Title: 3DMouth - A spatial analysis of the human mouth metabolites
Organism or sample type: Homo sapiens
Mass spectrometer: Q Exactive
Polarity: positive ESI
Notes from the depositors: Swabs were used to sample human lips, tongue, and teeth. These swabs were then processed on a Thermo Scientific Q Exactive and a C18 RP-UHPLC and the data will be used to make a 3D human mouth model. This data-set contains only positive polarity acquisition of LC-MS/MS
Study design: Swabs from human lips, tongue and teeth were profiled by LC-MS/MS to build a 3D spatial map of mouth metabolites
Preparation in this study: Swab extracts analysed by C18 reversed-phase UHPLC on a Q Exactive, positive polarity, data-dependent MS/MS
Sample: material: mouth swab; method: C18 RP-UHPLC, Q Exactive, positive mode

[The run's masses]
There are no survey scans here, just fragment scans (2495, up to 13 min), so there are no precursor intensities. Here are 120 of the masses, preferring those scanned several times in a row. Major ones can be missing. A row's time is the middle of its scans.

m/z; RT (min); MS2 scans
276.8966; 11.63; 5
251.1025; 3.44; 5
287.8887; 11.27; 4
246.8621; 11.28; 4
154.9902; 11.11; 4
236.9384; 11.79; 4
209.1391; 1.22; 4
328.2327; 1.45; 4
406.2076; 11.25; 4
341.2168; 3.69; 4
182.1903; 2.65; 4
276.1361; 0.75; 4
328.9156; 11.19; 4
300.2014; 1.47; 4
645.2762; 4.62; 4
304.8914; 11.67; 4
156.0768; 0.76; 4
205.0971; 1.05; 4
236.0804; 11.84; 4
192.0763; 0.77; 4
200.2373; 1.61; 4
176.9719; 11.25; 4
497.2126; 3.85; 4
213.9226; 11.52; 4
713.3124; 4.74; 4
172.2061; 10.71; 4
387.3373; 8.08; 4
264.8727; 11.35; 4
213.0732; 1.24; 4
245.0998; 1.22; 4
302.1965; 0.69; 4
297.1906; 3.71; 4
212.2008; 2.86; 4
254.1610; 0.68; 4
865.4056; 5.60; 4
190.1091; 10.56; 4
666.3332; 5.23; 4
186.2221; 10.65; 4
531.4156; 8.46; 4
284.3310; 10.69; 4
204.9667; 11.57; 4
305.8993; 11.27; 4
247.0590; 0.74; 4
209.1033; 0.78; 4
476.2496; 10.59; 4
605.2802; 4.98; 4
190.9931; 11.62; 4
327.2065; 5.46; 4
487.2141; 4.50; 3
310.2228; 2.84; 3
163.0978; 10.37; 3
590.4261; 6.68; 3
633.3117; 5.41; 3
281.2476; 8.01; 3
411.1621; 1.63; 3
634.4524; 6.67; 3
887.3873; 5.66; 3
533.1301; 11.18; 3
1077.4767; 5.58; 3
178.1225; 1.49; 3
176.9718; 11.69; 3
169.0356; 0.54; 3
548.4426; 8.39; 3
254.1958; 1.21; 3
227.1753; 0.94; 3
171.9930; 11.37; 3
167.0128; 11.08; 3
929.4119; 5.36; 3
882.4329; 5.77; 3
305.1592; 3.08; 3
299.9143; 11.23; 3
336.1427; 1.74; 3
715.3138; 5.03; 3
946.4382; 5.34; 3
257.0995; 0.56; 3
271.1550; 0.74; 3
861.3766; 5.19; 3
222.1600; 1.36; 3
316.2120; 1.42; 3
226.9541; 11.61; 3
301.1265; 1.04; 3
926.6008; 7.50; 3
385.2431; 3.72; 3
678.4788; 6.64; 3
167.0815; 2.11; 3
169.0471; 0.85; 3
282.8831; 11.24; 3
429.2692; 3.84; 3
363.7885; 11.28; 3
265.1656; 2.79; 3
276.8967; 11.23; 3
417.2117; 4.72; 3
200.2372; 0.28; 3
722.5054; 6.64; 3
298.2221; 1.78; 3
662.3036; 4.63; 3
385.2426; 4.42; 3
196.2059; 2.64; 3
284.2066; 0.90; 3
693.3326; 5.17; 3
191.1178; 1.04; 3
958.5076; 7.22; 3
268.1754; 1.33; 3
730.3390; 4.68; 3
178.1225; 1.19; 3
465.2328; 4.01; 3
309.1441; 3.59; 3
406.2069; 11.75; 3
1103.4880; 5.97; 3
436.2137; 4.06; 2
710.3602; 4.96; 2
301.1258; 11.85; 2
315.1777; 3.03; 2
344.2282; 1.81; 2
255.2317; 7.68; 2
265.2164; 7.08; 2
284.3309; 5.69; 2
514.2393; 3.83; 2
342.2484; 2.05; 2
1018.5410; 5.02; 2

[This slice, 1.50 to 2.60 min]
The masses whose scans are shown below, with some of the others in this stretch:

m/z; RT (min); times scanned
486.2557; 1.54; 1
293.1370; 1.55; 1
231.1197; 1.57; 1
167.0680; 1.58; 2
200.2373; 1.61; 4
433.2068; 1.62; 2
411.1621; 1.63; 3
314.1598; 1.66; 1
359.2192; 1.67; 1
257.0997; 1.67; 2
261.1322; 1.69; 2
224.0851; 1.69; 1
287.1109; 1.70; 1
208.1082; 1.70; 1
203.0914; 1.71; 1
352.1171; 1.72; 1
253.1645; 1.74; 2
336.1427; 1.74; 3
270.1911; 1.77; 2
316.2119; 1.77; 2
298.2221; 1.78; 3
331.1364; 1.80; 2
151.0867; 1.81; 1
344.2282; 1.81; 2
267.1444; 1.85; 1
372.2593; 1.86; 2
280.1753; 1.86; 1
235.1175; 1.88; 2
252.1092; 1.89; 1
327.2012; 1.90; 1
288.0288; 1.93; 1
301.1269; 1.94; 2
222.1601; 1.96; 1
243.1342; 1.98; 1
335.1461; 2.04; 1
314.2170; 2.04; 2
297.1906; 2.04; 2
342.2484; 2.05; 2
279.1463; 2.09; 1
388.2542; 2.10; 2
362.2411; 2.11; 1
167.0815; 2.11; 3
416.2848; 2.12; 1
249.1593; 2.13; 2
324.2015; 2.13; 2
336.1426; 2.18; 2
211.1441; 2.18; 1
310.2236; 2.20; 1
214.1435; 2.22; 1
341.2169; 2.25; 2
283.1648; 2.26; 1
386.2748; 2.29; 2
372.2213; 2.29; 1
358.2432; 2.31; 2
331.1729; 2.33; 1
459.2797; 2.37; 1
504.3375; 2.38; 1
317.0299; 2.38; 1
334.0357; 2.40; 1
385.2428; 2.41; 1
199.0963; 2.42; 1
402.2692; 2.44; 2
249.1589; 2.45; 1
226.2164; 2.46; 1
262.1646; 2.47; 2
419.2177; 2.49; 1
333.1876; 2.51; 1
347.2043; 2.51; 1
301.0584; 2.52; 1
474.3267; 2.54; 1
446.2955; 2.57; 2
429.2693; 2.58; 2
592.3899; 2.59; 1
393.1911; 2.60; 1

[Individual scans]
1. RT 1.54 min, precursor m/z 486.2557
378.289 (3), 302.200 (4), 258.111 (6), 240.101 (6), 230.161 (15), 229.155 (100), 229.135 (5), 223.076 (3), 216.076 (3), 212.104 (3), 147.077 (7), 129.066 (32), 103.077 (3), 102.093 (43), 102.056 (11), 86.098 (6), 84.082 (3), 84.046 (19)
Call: Likely formula C21H35N5O8 ([M+H]+, ion C21H36N5O8+).
Peaks: 86.098: C5H12N+; 129.066: C5H9N2O2+; 147.077: C5H11N2O3+; 229.135: C14H17N2O+; 229.155: C11H21N2O3+; 230.161: C9H20N5O2+
Chance of each structure for C21H35N5O8 [M+H]+: CCC(C)C(NC(=O)C1CCCN1C(=O)C(CCC(N)=O)NC(=O)C(N)CCC(=O)O)C(=O)O (in silico), p=0.05; CC(C)CC(NC(=O)C1CCCN1C(=O)C(CCC(N)=O)NC(=O)C(N)CCC(=O)O)C(=O)O (in silico), p=0.05; something else, p=0.90

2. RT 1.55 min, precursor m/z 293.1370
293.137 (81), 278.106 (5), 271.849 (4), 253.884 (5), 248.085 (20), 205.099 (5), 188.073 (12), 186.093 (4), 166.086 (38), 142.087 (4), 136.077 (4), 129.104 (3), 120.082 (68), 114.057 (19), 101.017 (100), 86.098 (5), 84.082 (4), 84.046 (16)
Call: Tentative composition C15H18N4NaO+. Another ion of the same compound would help confirm this. Much of the strong signal is not assigned to this ion.

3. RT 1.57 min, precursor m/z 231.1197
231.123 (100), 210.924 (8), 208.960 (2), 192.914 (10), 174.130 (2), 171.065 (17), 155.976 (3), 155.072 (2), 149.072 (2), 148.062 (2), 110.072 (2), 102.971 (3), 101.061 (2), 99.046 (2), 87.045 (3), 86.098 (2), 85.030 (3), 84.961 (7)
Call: Unknown.

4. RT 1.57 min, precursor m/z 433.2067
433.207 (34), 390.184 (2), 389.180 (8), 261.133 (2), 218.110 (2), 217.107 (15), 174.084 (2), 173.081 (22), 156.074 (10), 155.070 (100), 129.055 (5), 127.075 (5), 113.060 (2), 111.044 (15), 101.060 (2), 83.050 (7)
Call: Tentatively 1,4,7,14,17,20-hexaoxacyclohexacosane-8,13,21,26-tetrone, O=C1CCCCC(=O)OCCOCCOC(=O)CCCCC(=O)OCCOCCO1 (C20H32O10, [M+H]+).
Peaks: 83.050: C5H7O+; 111.044: C6H7O2+; 127.075: C7H11O2+; 129.055: C6H9O3+; 217.107: C10H17O5+; 389.180: C18H29O9+; 433.207: C20H33O10+ (precursor)
Chance of each structure for C20H32O10 [M+H]+: 1,4,7,14,17,20-hexaoxacyclohexacosane-8,13,21,26-tetrone, O=C1CCCCC(=O)OCCOCCOC(=O)CCCCC(=O)OCCOCCO1, p=0.67; something else, p=0.33

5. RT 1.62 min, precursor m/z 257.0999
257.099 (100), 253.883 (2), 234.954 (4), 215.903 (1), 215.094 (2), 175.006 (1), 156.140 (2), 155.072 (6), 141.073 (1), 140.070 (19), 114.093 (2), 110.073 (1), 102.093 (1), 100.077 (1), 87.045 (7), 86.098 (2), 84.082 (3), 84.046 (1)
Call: Low-mass fragments fit 84.082 C5H10N+.

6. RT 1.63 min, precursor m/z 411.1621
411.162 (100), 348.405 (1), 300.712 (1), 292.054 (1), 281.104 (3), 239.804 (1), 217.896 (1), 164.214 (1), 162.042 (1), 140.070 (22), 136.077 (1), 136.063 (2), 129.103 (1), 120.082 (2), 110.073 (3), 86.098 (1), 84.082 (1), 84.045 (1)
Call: Composition C18H28NaO9+; not identified further. Another ion of the same compound would help confirm this.

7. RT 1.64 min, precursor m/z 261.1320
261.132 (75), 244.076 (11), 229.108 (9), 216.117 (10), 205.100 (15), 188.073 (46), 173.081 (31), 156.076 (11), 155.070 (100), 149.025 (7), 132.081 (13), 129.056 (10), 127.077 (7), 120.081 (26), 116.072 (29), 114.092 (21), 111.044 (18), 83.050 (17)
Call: Low-mass fragments fit 132.081 C9H10N+, 120.081 C8H10N+, 83.050 C5H7O+.

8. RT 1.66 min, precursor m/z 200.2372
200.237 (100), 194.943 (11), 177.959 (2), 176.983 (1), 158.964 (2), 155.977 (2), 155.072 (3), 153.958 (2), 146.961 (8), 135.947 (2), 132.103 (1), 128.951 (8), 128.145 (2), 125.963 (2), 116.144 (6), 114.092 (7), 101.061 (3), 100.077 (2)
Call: Tentative composition C13H30N+. This scan alone may not settle the call.

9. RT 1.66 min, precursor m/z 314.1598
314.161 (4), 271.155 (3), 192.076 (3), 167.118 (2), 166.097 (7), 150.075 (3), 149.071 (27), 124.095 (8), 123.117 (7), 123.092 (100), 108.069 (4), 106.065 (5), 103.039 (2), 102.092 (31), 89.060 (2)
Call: Tentative composition C16H20N5O2+. Another ion of the same compound would help confirm this.
Peaks: 102.092: C5H12NO+; 106.065: C7H8N+; 123.092: C7H11N2+; 123.117: C9H15+; 149.071: C8H9N2O+; 166.097: C8H12N3O+; 314.161: C16H20N5O2+ (precursor)

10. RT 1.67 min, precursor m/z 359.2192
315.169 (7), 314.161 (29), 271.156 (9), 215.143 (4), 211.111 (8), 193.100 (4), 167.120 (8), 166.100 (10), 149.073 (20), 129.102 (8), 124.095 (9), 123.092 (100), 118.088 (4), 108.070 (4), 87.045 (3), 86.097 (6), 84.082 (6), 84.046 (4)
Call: Tentative composition C18H27N6O2+.
Peaks: 86.097: C5H12N+; 123.092: C7H11N2+; 129.102: C6H13N2O+; 166.100: C10H14O2+•; 271.156: C15H19N4O+; 314.161: C16H20N5O2+

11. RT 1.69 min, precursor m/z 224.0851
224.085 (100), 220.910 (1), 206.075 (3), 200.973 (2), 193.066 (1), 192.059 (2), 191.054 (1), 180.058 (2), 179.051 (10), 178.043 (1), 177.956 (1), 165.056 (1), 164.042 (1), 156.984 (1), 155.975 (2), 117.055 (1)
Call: Probably not a sample metabolite as such: calcium adduct ion, CaC8H21O2Cl+.

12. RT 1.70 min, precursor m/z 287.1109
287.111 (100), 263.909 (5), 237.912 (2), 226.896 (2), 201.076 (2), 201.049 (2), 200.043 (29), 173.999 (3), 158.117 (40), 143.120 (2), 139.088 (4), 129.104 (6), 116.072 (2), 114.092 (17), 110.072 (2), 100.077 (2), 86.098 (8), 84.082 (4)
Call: Tentative composition C12H16N4NaO3+. Another ion of the same compound would help confirm this.

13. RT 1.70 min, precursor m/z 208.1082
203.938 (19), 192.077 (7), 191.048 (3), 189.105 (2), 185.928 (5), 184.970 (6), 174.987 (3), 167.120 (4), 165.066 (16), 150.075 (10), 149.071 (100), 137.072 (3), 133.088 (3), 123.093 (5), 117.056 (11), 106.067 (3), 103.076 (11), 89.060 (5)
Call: Likely formula C10H13N3O2 ([M+H]+, ion C10H14N3O2+).
Peaks: 103.076: C5H11O2+; 149.071: C8H9N2O+; 165.066: C8H9N2O2+; 192.077: C9H10N3O2+

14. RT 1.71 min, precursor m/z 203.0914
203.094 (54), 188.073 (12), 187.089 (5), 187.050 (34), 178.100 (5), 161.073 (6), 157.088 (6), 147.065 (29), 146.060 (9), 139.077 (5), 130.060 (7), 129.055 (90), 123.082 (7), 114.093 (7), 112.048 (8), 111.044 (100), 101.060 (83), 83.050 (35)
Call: Ranked ion formulas (unconfirmed): C9H15O5+ 0.95. The first would be C9H14O5 as [M+H]+. Assuming C9H15O5+: assigned product ions: 147.065 C6H11O4+, 129.055 C6H9O3+, 111.044 C6H7O2+, 101.060 C5H9O2+, 83.050 C5H7O+.

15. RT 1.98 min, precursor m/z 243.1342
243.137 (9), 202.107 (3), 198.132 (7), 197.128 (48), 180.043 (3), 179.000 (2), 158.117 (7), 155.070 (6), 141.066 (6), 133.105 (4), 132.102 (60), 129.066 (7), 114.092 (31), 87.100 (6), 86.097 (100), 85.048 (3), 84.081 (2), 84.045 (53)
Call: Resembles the [M+H]+ spectrum of Pyroglutamylvaline (CC(C)C(NC(=O)C1CCC(=O)N1)C(=O)O, m/z 229.1183); the precursor differs by +CH2. 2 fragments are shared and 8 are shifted. So [M+H]+ of C11H18N2O4. Reads as one more CH2 (methylated form or homolog). The link is tentative.
Peaks: 84.045: C4H6NO+; 84.081: C5H10N+; 86.097: C5H12N+; 114.092: C6H12NO+; 129.066: C5H9N2O2+; 132.102: C6H14NO2+; 197.128: C10H17N2O2+; 243.137: C11H19N2O4+ (precursor)

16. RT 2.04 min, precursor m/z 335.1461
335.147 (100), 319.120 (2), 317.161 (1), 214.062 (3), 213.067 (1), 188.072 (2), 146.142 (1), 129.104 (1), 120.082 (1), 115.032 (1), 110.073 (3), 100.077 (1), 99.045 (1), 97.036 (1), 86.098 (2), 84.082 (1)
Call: Low-mass fragments fit 99.045 C5H7O2+, 84.082 C5H10N+.

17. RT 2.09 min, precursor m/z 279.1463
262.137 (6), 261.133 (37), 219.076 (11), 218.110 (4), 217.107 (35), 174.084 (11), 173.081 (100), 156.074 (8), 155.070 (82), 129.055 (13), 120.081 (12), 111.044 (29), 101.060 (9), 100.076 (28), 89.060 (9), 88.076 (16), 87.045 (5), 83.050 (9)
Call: Tentative composition C13H19N4O3+. This scan alone may not settle the call.
Peaks: 83.050: C5H7O+; 87.045: C4H7O2+; 88.076: C4H10NO+; 100.076: C5H10NO+; 101.060: C5H9O2+; 111.044: C6H7O2+; 120.081: C8H10N+; 129.055: C6H9O3+; 219.076: C11H11N2O3+

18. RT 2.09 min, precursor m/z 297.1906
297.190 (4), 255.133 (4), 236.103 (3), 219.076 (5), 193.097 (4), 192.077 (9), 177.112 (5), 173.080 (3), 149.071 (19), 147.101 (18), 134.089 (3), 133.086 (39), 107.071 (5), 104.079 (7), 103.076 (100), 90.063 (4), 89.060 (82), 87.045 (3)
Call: Tentatively hexaethylene glycol monomethyl ether, COCCOCCOCCOCCOCCOCCO or a related isomer (C13H28O7, [M+H]+). Likely class: Organooxygen compounds.
Peaks: 89.060: C4H9O2+; 103.076: C5H11O2+; 107.071: C4H11O3+; 147.101: C7H15O3+; 177.112: C8H17O4+; 297.190: C13H29O7+ (precursor)
Chance of each structure for C13H28O7 [M+H]+: hexaethylene glycol monomethyl ether, COCCOCCOCCOCCOCCOCCO, p=0.45; something else, p=0.55

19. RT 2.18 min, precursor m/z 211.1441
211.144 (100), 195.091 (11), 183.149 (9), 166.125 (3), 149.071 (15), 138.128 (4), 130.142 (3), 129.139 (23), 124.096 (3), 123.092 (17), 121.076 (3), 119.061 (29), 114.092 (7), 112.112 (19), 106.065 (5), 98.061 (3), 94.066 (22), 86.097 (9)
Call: Likely formula C11H18N2O2 ([M+H]+, ion C11H19N2O2+).
Peaks: 86.097: C5H12N+; 94.066: C6H8N+; 98.061: C5H8NO+; 106.065: C7H8N+; 112.112: C7H14N+; 114.092: C6H12NO+; 121.076: C7H9N2+; 123.092: C7H11N2+; 129.139: C7H17N2+; 138.128: C9H16N+; 149.071: C8H9N2O+; 183.149: C10H19N2O+; 211.144: C11H19N2O2+ (precursor)
Chance of each structure for C11H18N2O2 [M+H]+: Cyclo(proline-leucine), CC(C)CC1NC(=O)C2CCCN2C1=O, p=0.14; something else, p=0.86

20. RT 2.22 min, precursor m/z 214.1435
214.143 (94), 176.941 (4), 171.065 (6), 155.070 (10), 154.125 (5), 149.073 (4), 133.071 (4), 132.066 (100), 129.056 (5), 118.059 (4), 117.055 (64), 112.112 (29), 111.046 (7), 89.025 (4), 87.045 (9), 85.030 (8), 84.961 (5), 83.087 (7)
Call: Likely formula C11H19NO3 ([M+H]+, ion C11H20NO3+).
Peaks: 112.112: C7H14N+; 117.055: C5H9O3+; 132.066: C5H10NO3+; 214.143: C11H20NO3+ (precursor)

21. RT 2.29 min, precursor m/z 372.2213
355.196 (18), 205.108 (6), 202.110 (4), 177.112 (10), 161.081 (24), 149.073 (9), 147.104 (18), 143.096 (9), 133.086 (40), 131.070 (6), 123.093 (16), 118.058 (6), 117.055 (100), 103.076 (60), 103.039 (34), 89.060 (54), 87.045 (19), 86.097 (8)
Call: Tentatively COC(=O)COCCOCCOCCOCCOCCOCCO (C15H30O9, [M+NH4]+). Likely class: Carboxylic acids and derivatives.
Peaks: 87.045: C4H7O2+; 89.060: C4H9O2+; 103.039: C4H7O3+; 103.076: C5H11O2+; 117.055: C5H9O3+; 131.070: C6H11O3+; 161.081: C7H13O4+; 177.112: C8H17O4+; 355.196: C15H31O9+
Chance of each structure for C15H30O9 [M+NH4]+: COC(=O)COCCOCCOCCOCCOCCOCCO, p=0.70; O=C(O)CCOCCOCCOCCOCCOCCOCCO, p=0.05; something else, p=0.25

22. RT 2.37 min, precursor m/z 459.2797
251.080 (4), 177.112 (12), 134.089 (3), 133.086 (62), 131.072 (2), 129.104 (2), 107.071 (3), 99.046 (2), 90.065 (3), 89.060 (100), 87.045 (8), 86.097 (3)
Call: [M+H]+ of C20H42O11: decaethylene glycol, OCCOCCOCCOCCOCCOCCOCCOCCOCCOCCO. Likely class: Organooxygen compounds.
Peaks: 87.045: C4H7O2+; 89.060: C4H9O2+; 177.112: C8H17O4+
Chance of each structure for C20H42O11 [M+H]+: decaethylene glycol, OCCOCCOCCOCCOCCOCCOCCOCCOCCOCCO, p=0.90; something else, p=0.10

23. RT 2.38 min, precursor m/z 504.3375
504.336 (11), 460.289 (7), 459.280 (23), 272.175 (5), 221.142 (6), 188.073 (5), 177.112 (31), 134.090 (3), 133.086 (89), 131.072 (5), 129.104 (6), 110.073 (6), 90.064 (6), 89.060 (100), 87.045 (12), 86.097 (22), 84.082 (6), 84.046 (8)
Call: Composition C22H50NO11+; not identified further. Likely class: Organooxygen compounds.
Peaks: 89.060: C4H9O2+; 177.112: C8H17O4+; 459.280: C20H43O11+; 504.336: C22H50NO11+ (precursor)

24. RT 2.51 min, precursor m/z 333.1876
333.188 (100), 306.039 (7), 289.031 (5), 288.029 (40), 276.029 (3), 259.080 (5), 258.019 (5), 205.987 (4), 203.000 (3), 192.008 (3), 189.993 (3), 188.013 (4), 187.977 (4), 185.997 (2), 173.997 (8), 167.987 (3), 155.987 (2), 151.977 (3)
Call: Tentative composition C14H30NaO7+. Another ion of the same compound would help confirm this.

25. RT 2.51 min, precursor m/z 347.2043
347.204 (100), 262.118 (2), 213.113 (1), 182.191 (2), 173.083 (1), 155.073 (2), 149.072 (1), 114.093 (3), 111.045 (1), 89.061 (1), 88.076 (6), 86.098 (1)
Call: Low-mass fragments fit 111.045 C6H7O2+, 88.076 C4H10NO+, 86.098 C5H12N+.

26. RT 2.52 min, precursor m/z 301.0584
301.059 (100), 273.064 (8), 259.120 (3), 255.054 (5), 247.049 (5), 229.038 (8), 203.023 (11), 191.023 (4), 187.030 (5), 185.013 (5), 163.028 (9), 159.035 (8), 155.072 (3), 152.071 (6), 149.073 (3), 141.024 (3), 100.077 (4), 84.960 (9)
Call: Reads as metal adduct ion.

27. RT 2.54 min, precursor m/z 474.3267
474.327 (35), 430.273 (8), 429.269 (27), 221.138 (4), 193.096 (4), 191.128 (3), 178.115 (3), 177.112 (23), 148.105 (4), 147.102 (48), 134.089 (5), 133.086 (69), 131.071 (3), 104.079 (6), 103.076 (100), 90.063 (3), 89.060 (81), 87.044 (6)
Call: Likely formula C21H44O10 ([M+NH4]+, ion C21H48NO10+). Likely class: Organooxygen compounds. This scan alone may not settle the call.
Peaks: 87.044: C4H7O2+; 89.060: C4H9O2+; 103.076: C5H11O2+; 147.102: C7H15O3+; 177.112: C8H17O4+; 221.138: C10H21O5+; 429.269: C19H41O10+; 474.327: C21H48NO10+ (precursor)

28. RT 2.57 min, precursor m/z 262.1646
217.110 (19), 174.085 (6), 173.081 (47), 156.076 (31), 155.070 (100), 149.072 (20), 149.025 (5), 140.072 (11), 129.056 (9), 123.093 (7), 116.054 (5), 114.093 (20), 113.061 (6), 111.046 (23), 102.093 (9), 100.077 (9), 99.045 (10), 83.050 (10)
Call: Tentative composition C12H24NO5+. This scan alone may not settle the call. Much of the strong signal is not assigned to this ion.

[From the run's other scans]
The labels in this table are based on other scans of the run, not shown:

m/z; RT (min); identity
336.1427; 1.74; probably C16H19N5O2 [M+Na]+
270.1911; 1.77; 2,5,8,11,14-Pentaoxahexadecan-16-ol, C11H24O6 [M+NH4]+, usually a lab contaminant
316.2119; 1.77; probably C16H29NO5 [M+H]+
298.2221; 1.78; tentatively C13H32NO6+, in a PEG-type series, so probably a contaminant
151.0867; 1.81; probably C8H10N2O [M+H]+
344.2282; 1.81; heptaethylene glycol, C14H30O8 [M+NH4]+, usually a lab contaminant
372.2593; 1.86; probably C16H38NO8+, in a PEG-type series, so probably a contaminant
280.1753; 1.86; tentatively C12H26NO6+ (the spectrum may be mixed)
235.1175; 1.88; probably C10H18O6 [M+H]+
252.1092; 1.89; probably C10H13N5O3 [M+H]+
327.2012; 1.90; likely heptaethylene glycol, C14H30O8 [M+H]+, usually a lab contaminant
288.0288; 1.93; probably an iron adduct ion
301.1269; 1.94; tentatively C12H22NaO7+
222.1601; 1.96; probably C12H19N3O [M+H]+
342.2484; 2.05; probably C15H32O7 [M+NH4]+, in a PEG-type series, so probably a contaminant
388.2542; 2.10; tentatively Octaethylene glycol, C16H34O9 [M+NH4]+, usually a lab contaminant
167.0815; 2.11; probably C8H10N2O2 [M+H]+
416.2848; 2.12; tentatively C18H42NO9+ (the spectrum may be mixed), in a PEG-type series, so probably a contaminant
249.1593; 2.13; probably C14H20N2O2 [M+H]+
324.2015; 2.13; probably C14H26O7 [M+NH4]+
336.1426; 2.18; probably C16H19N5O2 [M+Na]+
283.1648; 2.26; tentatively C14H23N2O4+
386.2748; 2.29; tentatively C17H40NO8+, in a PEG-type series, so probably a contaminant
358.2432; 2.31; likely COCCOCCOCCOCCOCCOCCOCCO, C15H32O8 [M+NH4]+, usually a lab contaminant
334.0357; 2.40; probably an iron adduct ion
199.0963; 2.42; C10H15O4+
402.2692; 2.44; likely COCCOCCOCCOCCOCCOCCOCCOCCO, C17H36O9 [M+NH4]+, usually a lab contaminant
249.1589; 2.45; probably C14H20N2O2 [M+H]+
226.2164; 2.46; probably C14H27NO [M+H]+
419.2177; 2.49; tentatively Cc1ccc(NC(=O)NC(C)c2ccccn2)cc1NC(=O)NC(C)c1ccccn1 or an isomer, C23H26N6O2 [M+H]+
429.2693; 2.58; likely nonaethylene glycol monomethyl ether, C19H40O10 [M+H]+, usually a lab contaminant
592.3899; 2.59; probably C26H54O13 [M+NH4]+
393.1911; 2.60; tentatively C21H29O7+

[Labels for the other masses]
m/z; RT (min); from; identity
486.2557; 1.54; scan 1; probably C21H35N5O8 [M+H]+
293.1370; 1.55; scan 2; tentatively C15H18N4NaO+ (the spectrum may be mixed)
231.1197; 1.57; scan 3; unknown
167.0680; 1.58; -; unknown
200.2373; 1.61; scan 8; tentatively C13H30N+
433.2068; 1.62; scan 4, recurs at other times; tentatively 1,4,7,14,17,20-hexaoxacyclohexacosane-8,13,21,26-tetrone, C20H32O10 [M+H]+, usually a lab contaminant (perhaps background, or a peak's tail)
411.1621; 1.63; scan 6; probably C18H28NaO9+
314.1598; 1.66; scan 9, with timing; probably [M+H]+ of the molecule that gives 336.1427 (C16H19N5O2)
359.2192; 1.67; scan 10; tentatively C18H27N6O2+
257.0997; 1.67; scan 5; unknown
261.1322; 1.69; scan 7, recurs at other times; unknown (perhaps background, or a peak's tail)
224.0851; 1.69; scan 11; probably a calcium adduct ion
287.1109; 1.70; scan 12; tentatively C12H16N4NaO3+
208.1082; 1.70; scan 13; probably C10H13N3O2 [M+H]+
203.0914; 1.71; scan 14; unknown
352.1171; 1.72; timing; probably [M+K]+ of the molecule that gives 336.1427 (C16H19N5O2)
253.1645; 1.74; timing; probably [M+H]+ of the molecule that gives 270.1911 (2,5,8,11,14-Pentaoxahexadecan-16-ol), usually a lab contaminant
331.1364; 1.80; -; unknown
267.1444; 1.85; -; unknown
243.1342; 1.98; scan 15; probably C11H18N2O4 [M+H]+
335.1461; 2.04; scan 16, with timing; probably [M+K]+ of the molecule that gives 297.1906 (tentatively hexaethylene glycol monomethyl ether or an isomer), usually a lab contaminant
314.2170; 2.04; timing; probably [M+NH4]+ of the molecule that gives 297.1906 (tentatively hexaethylene glycol monomethyl ether or an isomer), usually a lab contaminant
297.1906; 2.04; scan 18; tentatively hexaethylene glycol monomethyl ether or an isomer, C13H28O7 [M+H]+, usually a lab contaminant
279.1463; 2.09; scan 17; tentatively C13H19N4O3+
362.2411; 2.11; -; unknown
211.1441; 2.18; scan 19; probably C11H18N2O2 [M+H]+
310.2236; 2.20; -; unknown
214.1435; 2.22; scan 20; probably C11H19NO3 [M+H]+
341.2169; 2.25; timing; probably [M+H]+ of the molecule that gives 358.2432 (likely COCCOCCOCCOCCOCCOCCOCCO), usually a lab contaminant
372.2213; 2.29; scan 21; tentatively COC(=O)COCCOCCOCCOCCOCCOCCO, C15H30O9 [M+NH4]+, usually a lab contaminant
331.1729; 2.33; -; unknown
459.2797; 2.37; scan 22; decaethylene glycol, C20H42O11 [M+H]+, usually a lab contaminant
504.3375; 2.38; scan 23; C22H50NO11+, in a PEG-type series, so probably a contaminant
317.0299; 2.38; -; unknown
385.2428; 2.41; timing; probably [M+H]+ of the molecule that gives 402.2692 (likely COCCOCCOCCOCCOCCOCCOCCOCCO), usually a lab contaminant
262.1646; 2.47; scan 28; tentatively C12H24NO5+ (the spectrum may be mixed), in a PEG-type series, so probably a contaminant
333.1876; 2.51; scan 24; tentatively C14H30NaO7+
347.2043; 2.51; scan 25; unknown
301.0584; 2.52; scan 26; probably a metal adduct ion
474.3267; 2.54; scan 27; probably C21H44O10 [M+NH4]+, in a PEG-type series, so probably a contaminant
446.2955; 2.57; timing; probably [M+NH4]+ of the molecule that gives 429.2693 (likely nonaethylene glycol monomethyl ether), usually a lab contaminant

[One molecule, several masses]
- At 1.74 min, 3 masses probably come from one molecule, C16H19N5O2: 336.1427 [M+Na]+, 314.1598 [M+H]+ and 352.1171 [M+K]+.
- At 1.77 min, 2 masses probably come from one molecule, 2,5,8,11,14-Pentaoxahexadecan-16-ol (C11H24O6), usually a lab contaminant: 270.1911 [M+NH4]+ and 253.1645 [M+H]+.
- At 2.04 min, 3 masses probably come from one molecule, tentatively hexaethylene glycol monomethyl ether or an isomer (C13H28O7), usually a lab contaminant: 297.1906 [M+H]+, 314.2170 [M+NH4]+ and 335.1461 [M+K]+.
- At 2.31 min, 2 masses probably come from one molecule, likely COCCOCCOCCOCCOCCOCCOCCO (C15H32O8), usually a lab contaminant: 358.2432 [M+NH4]+ and 341.2169 [M+H]+.
- At 2.44 min, 2 masses probably come from one molecule, likely COCCOCCOCCOCCOCCOCCOCCOCCO (C17H36O9), usually a lab contaminant: 402.2692 [M+NH4]+ and 385.2428 [M+H]+.
- At 2.58 min, 2 masses probably come from one molecule, likely nonaethylene glycol monomethyl ether (C19H40O10), usually a lab contaminant: 429.2693 [M+H]+ and 446.2955 [M+NH4]+.